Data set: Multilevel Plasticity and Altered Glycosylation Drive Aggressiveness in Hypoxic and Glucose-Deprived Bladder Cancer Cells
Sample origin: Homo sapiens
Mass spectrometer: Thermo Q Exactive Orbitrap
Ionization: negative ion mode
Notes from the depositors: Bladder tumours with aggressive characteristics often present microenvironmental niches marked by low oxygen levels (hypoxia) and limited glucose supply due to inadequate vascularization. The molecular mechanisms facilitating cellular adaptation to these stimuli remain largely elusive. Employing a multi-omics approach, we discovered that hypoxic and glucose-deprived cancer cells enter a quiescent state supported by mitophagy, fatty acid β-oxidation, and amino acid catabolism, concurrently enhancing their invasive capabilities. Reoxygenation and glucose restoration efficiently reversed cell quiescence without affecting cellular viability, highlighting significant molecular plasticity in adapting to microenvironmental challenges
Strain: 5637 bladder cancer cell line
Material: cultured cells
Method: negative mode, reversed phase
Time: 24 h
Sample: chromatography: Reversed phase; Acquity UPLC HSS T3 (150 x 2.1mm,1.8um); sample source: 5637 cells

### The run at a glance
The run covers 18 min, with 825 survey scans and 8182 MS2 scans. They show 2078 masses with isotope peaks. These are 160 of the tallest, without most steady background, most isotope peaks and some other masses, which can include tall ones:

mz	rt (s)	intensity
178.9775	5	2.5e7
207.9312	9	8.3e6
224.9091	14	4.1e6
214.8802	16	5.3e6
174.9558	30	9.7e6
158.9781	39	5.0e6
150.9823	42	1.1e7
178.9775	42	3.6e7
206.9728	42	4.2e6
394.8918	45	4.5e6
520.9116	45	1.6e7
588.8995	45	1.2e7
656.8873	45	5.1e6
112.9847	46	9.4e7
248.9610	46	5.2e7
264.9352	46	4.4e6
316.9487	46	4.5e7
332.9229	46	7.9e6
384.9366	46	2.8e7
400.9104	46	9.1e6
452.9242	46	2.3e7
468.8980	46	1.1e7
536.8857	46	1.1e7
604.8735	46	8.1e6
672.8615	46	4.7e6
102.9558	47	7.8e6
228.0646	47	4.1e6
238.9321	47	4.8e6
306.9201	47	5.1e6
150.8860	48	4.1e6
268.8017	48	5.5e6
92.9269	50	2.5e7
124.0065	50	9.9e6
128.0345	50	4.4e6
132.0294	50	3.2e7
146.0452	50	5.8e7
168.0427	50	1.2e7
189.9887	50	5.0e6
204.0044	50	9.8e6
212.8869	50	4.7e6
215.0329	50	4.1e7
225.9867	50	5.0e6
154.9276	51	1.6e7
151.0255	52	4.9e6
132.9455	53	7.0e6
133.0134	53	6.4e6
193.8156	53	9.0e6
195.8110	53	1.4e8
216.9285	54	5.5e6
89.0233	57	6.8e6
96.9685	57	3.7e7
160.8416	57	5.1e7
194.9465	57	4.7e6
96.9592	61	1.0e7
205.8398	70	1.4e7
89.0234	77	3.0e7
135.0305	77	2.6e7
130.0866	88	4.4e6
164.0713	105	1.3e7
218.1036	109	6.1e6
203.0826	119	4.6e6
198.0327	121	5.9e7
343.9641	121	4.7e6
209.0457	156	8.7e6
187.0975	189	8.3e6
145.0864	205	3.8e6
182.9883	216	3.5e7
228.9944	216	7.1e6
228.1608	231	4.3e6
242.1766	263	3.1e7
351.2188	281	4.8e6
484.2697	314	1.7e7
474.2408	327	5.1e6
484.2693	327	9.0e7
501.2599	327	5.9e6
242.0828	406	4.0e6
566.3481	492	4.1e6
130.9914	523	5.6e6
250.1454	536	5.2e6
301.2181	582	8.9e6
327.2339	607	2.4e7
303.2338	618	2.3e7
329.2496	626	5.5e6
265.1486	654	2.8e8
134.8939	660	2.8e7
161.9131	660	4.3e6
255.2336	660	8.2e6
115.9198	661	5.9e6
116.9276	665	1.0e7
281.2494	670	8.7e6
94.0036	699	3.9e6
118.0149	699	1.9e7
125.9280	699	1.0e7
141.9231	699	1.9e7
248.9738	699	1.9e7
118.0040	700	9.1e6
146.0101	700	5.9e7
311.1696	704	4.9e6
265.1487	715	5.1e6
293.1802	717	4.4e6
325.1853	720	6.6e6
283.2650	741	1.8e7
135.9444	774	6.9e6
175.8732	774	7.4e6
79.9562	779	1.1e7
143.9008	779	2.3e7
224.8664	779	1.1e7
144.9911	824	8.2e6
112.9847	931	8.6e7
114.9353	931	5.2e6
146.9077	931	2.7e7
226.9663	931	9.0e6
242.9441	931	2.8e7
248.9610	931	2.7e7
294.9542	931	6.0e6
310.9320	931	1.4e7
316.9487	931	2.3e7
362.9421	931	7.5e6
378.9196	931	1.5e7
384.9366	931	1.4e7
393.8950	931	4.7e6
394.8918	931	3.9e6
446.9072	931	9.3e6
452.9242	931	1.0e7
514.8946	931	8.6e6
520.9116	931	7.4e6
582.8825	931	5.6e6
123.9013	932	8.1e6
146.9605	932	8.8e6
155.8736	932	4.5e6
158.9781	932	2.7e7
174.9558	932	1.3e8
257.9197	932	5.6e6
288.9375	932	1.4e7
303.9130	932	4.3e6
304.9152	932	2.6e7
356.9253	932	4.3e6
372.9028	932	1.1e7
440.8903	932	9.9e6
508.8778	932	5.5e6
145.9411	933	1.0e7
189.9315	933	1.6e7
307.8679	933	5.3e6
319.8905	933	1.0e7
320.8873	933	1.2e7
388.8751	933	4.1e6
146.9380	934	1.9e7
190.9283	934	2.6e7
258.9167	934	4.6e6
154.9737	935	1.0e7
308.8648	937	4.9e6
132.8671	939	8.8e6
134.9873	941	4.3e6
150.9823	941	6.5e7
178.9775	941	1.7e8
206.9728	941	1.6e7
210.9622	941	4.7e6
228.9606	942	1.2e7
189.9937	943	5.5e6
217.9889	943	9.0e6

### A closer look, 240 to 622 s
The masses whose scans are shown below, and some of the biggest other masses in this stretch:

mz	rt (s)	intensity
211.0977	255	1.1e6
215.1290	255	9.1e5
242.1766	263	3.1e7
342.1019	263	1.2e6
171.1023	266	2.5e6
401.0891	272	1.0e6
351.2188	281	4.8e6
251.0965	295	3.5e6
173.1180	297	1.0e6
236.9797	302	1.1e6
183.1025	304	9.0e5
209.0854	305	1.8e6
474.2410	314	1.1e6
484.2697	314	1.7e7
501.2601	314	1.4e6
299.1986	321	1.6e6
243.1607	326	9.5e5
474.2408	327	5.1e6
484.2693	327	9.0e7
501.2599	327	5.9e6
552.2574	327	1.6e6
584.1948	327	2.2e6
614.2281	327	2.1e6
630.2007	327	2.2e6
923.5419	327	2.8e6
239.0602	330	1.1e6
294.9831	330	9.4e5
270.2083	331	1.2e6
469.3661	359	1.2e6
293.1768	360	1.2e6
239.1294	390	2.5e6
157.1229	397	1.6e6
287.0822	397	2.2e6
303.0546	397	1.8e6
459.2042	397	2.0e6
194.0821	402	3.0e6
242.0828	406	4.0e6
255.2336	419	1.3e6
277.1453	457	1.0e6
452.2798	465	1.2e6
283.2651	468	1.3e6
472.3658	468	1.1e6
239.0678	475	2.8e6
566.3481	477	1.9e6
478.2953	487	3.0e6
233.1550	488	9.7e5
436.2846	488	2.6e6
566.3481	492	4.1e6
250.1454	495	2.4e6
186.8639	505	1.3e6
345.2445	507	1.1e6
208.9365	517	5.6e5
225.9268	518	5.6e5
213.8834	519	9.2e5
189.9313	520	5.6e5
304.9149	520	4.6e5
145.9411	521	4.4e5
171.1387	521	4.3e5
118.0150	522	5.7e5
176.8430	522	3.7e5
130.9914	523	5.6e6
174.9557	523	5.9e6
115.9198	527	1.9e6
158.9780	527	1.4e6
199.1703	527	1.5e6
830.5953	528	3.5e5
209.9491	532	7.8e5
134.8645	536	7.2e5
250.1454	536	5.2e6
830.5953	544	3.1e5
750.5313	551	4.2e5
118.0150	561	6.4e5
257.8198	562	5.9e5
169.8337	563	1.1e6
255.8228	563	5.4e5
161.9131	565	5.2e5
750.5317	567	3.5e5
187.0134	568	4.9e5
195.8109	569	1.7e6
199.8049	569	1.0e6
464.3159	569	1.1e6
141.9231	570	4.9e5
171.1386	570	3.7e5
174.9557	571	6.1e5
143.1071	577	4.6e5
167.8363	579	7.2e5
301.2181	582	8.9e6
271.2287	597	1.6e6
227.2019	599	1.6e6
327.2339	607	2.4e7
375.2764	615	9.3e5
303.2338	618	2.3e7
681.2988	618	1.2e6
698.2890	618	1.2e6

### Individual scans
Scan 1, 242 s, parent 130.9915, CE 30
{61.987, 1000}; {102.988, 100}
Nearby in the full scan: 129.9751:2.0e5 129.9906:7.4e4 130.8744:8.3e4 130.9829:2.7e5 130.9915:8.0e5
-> Reads as inorganic or metal-containing ion. This scan alone may not settle the call. (p = 0.72)

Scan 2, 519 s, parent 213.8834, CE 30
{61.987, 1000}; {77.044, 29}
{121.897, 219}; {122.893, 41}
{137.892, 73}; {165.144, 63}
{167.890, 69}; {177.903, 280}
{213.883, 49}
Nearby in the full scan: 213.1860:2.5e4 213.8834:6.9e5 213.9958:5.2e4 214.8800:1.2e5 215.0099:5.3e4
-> Reads as inorganic or metal-containing ion. (p = 0.80)

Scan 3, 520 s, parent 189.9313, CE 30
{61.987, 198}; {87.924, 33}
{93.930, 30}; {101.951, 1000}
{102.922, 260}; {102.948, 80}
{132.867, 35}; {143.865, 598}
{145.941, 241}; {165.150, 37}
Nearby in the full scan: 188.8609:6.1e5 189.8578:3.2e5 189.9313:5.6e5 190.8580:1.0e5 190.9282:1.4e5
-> Reads as inorganic or metal-containing ion. (p = 0.80)

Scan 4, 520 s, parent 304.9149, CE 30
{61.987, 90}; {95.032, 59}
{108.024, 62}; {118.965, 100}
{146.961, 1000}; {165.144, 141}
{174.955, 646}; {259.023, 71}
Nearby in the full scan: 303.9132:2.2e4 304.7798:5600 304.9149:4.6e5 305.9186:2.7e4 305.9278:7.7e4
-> Reads as inorganic or metal-containing ion. (p = 0.80)

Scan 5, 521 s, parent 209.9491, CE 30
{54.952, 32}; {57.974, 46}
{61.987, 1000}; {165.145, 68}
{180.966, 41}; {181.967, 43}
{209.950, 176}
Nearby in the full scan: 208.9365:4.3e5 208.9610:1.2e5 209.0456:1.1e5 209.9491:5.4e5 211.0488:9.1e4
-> Reads as inorganic or metal-containing ion. This scan alone may not settle the call. (p = 0.78)

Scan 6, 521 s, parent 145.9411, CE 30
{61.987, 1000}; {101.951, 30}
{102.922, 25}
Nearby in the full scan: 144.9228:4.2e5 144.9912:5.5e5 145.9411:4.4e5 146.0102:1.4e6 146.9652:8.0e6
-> Reads as inorganic or metal-containing ion. (p = 0.80) The spectrum may be mixed.

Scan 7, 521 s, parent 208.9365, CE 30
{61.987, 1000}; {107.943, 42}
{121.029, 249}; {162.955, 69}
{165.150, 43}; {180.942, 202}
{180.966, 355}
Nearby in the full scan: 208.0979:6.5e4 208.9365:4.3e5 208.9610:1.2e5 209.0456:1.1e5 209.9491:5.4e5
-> Reads as inorganic or metal-containing ion. (p = 0.80)

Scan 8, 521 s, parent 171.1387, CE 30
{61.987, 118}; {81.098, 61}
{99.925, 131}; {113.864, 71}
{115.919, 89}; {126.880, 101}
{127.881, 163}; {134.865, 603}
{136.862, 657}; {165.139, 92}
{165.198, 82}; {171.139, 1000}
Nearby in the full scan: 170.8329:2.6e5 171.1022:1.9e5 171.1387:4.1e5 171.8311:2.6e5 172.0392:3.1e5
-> Reads as inorganic or metal-containing ion. (p = 0.80) The spectrum may be mixed.

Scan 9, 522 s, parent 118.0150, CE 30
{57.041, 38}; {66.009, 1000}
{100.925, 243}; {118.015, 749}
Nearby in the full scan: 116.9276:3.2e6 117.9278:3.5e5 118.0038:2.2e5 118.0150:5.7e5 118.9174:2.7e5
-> Tentative composition C3H4NO4-. This scan alone may not settle the call. The spectrum may be mixed.

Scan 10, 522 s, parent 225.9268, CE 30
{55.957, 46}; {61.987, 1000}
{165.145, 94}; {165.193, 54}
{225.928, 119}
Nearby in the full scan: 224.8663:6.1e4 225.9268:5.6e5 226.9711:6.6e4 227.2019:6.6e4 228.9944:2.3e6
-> Reads as inorganic or metal-containing ion. This scan alone may not settle the call. (p = 0.78)

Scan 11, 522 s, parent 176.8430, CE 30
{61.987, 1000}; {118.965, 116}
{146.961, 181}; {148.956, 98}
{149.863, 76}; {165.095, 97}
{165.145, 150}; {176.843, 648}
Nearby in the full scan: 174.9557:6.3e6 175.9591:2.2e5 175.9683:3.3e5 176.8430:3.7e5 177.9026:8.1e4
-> Reads as inorganic or metal-containing ion. (p = 0.80)

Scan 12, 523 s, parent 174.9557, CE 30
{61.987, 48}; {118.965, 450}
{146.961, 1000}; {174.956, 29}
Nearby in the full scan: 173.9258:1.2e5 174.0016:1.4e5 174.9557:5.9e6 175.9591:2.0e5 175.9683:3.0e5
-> Reads as inorganic or metal-containing ion. (p = 0.80)

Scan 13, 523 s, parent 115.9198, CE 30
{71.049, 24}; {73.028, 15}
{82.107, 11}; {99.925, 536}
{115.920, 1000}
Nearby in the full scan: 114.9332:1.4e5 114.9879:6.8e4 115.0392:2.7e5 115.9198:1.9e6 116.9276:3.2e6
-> Reads as inorganic or metal-containing ion. This scan alone may not settle the call. (p = 0.77)

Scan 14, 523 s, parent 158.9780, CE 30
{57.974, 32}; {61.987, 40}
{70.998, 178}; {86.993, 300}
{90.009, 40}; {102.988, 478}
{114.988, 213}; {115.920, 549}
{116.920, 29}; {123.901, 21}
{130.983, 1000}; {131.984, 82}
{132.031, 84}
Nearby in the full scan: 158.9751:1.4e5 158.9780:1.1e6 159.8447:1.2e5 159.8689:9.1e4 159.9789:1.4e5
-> Reads as inorganic or metal-containing ion. (p = 0.80)

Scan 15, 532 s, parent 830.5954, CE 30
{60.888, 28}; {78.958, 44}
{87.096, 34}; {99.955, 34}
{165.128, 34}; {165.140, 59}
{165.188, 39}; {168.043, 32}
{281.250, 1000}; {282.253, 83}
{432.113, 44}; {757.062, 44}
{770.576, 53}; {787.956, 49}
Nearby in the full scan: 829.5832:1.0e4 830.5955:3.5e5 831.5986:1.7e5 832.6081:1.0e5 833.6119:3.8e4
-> [M+HCOO]- of PC 18:1_18:1, C44H84NO8P (rule-based lipid annotation). Double-bond positions are not determined.
Peaks: 281.250 = C18H33O2-; 770.576 = C43H81NO8P-

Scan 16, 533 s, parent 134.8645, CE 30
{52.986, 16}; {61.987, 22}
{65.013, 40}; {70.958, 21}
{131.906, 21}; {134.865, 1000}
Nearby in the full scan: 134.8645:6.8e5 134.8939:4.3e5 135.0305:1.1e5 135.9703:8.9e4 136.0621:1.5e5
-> Reads as inorganic or metal-containing ion. (p = 0.65)

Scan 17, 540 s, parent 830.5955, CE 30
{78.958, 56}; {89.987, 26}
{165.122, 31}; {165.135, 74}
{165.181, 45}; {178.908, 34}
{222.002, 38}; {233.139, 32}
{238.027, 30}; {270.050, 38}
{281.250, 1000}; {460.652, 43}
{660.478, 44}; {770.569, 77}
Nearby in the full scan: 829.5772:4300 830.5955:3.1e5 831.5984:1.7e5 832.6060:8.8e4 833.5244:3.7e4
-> Lipid: PC 18:1_18:1 (C44H84NO8P, [M+HCOO]-). Double-bond positions are not determined.
Peaks: 281.250 = C18H33O2-

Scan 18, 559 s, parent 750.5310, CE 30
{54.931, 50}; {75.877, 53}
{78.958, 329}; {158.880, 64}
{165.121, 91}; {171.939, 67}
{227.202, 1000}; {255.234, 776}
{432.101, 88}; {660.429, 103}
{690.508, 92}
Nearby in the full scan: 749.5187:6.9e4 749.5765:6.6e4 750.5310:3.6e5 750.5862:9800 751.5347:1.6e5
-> phosphatidylcholine; PC 14:0_16:0; C38H76NO8P; [M+HCOO]-.
Peaks: 227.202 = C14H27O2-; 255.234 = C16H31O2-; 690.508 = C37H73NO8P-

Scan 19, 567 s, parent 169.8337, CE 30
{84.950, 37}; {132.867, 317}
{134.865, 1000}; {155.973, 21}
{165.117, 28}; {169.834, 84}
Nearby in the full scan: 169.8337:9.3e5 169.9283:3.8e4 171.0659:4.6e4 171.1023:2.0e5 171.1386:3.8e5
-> Reads as inorganic or metal-containing ion. (p = 0.80)

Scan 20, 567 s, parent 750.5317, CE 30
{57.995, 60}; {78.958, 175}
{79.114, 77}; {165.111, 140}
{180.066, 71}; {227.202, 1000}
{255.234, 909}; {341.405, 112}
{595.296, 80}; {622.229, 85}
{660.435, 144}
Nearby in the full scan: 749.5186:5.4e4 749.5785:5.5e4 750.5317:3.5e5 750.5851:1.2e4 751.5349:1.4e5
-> C39H77NO10P-; most likely C38H76NO8P as [M+HCOO]-. No structure assigned. (p = 0.88). Likely class: Glycerophospholipids. This scan alone may not settle the call.
Peaks: 227.202 = C14H27O2-; 255.234 = C16H31O2-

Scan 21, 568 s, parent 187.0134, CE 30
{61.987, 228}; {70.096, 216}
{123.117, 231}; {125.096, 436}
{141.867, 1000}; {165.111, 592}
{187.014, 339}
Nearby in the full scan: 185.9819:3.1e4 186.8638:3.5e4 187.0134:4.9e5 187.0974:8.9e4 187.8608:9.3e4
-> Reads as inorganic or metal-containing ion. (p = 0.80)

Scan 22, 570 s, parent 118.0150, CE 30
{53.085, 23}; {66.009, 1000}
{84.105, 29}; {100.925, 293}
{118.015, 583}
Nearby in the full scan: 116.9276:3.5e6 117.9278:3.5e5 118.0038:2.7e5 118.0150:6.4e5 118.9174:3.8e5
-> Composition C3H4NO4-; not identified further. This scan alone may not settle the call. The spectrum may be mixed.

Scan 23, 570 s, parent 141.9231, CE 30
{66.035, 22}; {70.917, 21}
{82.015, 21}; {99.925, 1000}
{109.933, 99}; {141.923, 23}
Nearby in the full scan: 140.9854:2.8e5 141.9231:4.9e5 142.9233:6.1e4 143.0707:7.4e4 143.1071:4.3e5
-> Reads as inorganic or metal-containing ion. (p = 0.65)

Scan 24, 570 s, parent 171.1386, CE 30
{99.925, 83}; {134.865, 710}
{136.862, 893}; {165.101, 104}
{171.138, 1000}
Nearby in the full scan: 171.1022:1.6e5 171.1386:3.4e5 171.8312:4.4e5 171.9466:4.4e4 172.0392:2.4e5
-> Tentative composition C10H19O2-. This scan alone may not settle the call. Much of the strong signal is not assigned to this ion. The spectrum may be mixed.

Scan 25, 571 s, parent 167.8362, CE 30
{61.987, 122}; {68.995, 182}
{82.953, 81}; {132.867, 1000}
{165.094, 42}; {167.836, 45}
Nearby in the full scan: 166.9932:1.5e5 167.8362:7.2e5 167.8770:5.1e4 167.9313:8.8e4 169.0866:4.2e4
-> Reads as inorganic or metal-containing ion. (p = 0.80)

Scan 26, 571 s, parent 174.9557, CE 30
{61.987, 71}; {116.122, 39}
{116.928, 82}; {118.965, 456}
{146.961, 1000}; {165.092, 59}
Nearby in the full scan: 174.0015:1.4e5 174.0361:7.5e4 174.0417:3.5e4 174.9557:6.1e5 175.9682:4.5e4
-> Reads as inorganic or metal-containing ion. (p = 0.80)

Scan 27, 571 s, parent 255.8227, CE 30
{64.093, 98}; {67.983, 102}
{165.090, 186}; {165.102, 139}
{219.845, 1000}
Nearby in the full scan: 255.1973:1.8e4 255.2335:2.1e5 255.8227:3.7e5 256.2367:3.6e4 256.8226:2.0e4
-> Reads as inorganic or metal-containing ion. This scan alone may not settle the call. (p = 0.78)

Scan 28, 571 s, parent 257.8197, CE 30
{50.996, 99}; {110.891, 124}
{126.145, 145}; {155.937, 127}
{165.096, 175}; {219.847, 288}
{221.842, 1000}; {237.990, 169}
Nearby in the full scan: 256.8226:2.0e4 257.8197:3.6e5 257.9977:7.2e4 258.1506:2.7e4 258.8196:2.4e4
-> Reads as inorganic or metal-containing ion. This scan alone may not settle the call. (p = 0.78)

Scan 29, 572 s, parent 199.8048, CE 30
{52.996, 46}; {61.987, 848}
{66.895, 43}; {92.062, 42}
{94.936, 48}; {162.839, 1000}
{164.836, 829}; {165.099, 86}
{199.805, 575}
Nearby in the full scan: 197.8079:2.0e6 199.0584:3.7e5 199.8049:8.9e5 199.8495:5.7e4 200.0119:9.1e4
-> Reads as inorganic or metal-containing ion. This scan alone may not settle the call. (p = 0.78)

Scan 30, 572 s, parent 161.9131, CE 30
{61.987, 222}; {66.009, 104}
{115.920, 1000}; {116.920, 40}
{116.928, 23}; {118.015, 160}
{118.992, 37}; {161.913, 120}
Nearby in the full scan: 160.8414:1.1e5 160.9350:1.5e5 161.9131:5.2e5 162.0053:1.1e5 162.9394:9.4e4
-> Reads as inorganic or metal-containing ion. (p = 0.80)

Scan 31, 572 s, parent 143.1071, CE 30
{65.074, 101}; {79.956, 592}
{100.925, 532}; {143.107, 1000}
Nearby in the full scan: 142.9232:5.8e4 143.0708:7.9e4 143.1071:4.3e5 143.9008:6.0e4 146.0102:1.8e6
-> Reads as inorganic or metal-containing ion. This scan alone may not settle the call. (p = 0.78)

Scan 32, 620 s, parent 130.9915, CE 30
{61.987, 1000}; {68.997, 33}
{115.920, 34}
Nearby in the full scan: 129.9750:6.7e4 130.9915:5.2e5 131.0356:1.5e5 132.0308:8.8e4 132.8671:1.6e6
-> Reads as inorganic or metal-containing ion. This scan alone may not settle the call. (p = 0.71)

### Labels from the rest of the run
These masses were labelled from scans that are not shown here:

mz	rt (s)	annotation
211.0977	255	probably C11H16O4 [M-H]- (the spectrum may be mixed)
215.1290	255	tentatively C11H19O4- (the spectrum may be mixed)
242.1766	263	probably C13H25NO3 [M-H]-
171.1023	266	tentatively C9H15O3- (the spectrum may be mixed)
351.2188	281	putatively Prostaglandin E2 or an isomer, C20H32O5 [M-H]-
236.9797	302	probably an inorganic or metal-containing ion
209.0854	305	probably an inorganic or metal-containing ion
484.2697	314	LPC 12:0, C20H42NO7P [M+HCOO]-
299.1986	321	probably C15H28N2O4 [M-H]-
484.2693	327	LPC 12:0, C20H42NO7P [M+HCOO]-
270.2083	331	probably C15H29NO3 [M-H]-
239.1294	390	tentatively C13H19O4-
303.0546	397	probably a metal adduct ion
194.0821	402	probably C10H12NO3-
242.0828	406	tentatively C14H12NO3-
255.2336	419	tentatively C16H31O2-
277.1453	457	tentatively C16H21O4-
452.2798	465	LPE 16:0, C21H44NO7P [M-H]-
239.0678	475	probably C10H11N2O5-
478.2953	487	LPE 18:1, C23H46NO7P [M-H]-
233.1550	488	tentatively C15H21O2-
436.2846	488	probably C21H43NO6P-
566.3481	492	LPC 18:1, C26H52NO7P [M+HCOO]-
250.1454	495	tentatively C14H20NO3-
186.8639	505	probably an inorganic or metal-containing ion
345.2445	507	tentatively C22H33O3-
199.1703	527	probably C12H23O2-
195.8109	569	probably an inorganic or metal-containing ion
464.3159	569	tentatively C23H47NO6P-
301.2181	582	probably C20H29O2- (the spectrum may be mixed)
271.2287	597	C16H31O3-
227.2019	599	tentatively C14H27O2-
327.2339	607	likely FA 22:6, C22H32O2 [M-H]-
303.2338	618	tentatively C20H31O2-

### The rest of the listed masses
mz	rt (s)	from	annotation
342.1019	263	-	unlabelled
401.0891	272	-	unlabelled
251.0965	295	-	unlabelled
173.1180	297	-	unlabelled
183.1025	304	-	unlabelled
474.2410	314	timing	probably [M+Cl]- of the molecule that gives 484.2697 (LPC 12:0)
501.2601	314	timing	probably [M+NO3]- of the molecule that gives 484.2697 (LPC 12:0)
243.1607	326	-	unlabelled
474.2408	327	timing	probably [M+Cl]- of the molecule that gives 484.2693 (LPC 12:0)
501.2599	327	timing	probably [M+NO3]- of the molecule that gives 484.2693 (LPC 12:0)
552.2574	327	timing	probably [M+HCOO+HCOONa]- of the molecule that gives 484.2693 (LPC 12:0)
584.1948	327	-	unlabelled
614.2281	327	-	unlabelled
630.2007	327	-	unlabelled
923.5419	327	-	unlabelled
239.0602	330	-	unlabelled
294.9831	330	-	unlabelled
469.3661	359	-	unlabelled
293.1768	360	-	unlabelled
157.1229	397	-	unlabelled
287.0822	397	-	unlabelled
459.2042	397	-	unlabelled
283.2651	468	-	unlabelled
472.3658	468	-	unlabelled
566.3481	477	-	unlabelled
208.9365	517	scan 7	probably an inorganic or metal-containing ion
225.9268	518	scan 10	probably an inorganic or metal-containing ion
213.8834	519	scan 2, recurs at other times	probably an inorganic or metal-containing ion (perhaps background, or a peak's tail)
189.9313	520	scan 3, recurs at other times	probably an inorganic or metal-containing ion (perhaps background, or a peak's tail)
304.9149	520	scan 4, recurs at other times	probably an inorganic or metal-containing ion (perhaps background, or a peak's tail)
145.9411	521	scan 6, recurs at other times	probably an inorganic or metal-containing ion (perhaps background, or a peak's tail)
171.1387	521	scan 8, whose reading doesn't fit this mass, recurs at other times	unlabelled (perhaps background, or a peak's tail)
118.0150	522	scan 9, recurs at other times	tentatively C3H4NO4- (the spectrum may be mixed) (perhaps background, or a peak's tail)
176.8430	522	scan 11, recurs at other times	probably an inorganic or metal-containing ion (perhaps background, or a peak's tail)
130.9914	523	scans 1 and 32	probably an inorganic or metal-containing ion
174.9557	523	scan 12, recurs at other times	probably an inorganic or metal-containing ion (perhaps background, or a peak's tail)
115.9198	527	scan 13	probably an inorganic or metal-containing ion
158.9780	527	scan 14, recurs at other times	probably an inorganic or metal-containing ion (perhaps background, or a peak's tail)
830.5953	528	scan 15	PC 18:1_18:1, C44H84NO8P [M+HCOO]-
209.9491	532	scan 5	probably an inorganic or metal-containing ion
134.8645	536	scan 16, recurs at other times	probably an inorganic or metal-containing ion (perhaps background, or a peak's tail)
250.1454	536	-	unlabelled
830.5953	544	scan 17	PC 18:1_18:1, C44H84NO8P [M+HCOO]-
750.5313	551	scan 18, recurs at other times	PC 14:0_16:0, C38H76NO8P [M+HCOO]- (perhaps background, or a peak's tail)
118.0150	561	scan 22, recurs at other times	probably C3H4NO4- (the spectrum may be mixed) (perhaps background, or a peak's tail)
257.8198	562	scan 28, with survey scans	probably an isotope peak of 255.8228
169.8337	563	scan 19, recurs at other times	probably an inorganic or metal-containing ion (perhaps background, or a peak's tail)
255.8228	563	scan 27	probably an inorganic or metal-containing ion
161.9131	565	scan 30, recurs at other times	probably an inorganic or metal-containing ion (perhaps background, or a peak's tail)
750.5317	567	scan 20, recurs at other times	probably C38H76NO8P [M+HCOO]- (perhaps background, or a peak's tail)
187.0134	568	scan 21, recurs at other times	probably an inorganic or metal-containing ion (perhaps background, or a peak's tail)
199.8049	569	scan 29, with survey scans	probably an isotope peak of 197.8079
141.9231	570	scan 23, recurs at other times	probably an inorganic or metal-containing ion (perhaps background, or a peak's tail)
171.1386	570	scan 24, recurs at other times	tentatively C10H19O2- (the spectrum may be mixed) (perhaps background, or a peak's tail)
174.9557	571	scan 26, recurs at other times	probably an inorganic or metal-containing ion (perhaps background, or a peak's tail)
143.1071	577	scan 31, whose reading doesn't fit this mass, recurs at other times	unlabelled (perhaps background, or a peak's tail)
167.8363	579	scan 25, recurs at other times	probably an inorganic or metal-containing ion (perhaps background, or a peak's tail)
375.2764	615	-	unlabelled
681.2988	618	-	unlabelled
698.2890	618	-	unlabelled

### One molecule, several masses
- At 314 s, 3 masses probably come from one molecule, LPC 12:0 (C20H42NO7P): 484.2697 [M+HCOO]-, 474.2410 [M+Cl]- and 501.2601 [M+NO3]-.
- At 327 s, 4 masses probably come from one molecule, LPC 12:0 (C20H42NO7P): 484.2693 [M+HCOO]-, 474.2408 [M+Cl]-, 501.2599 [M+NO3]- and 552.2574 [M+HCOO+HCOONa]-.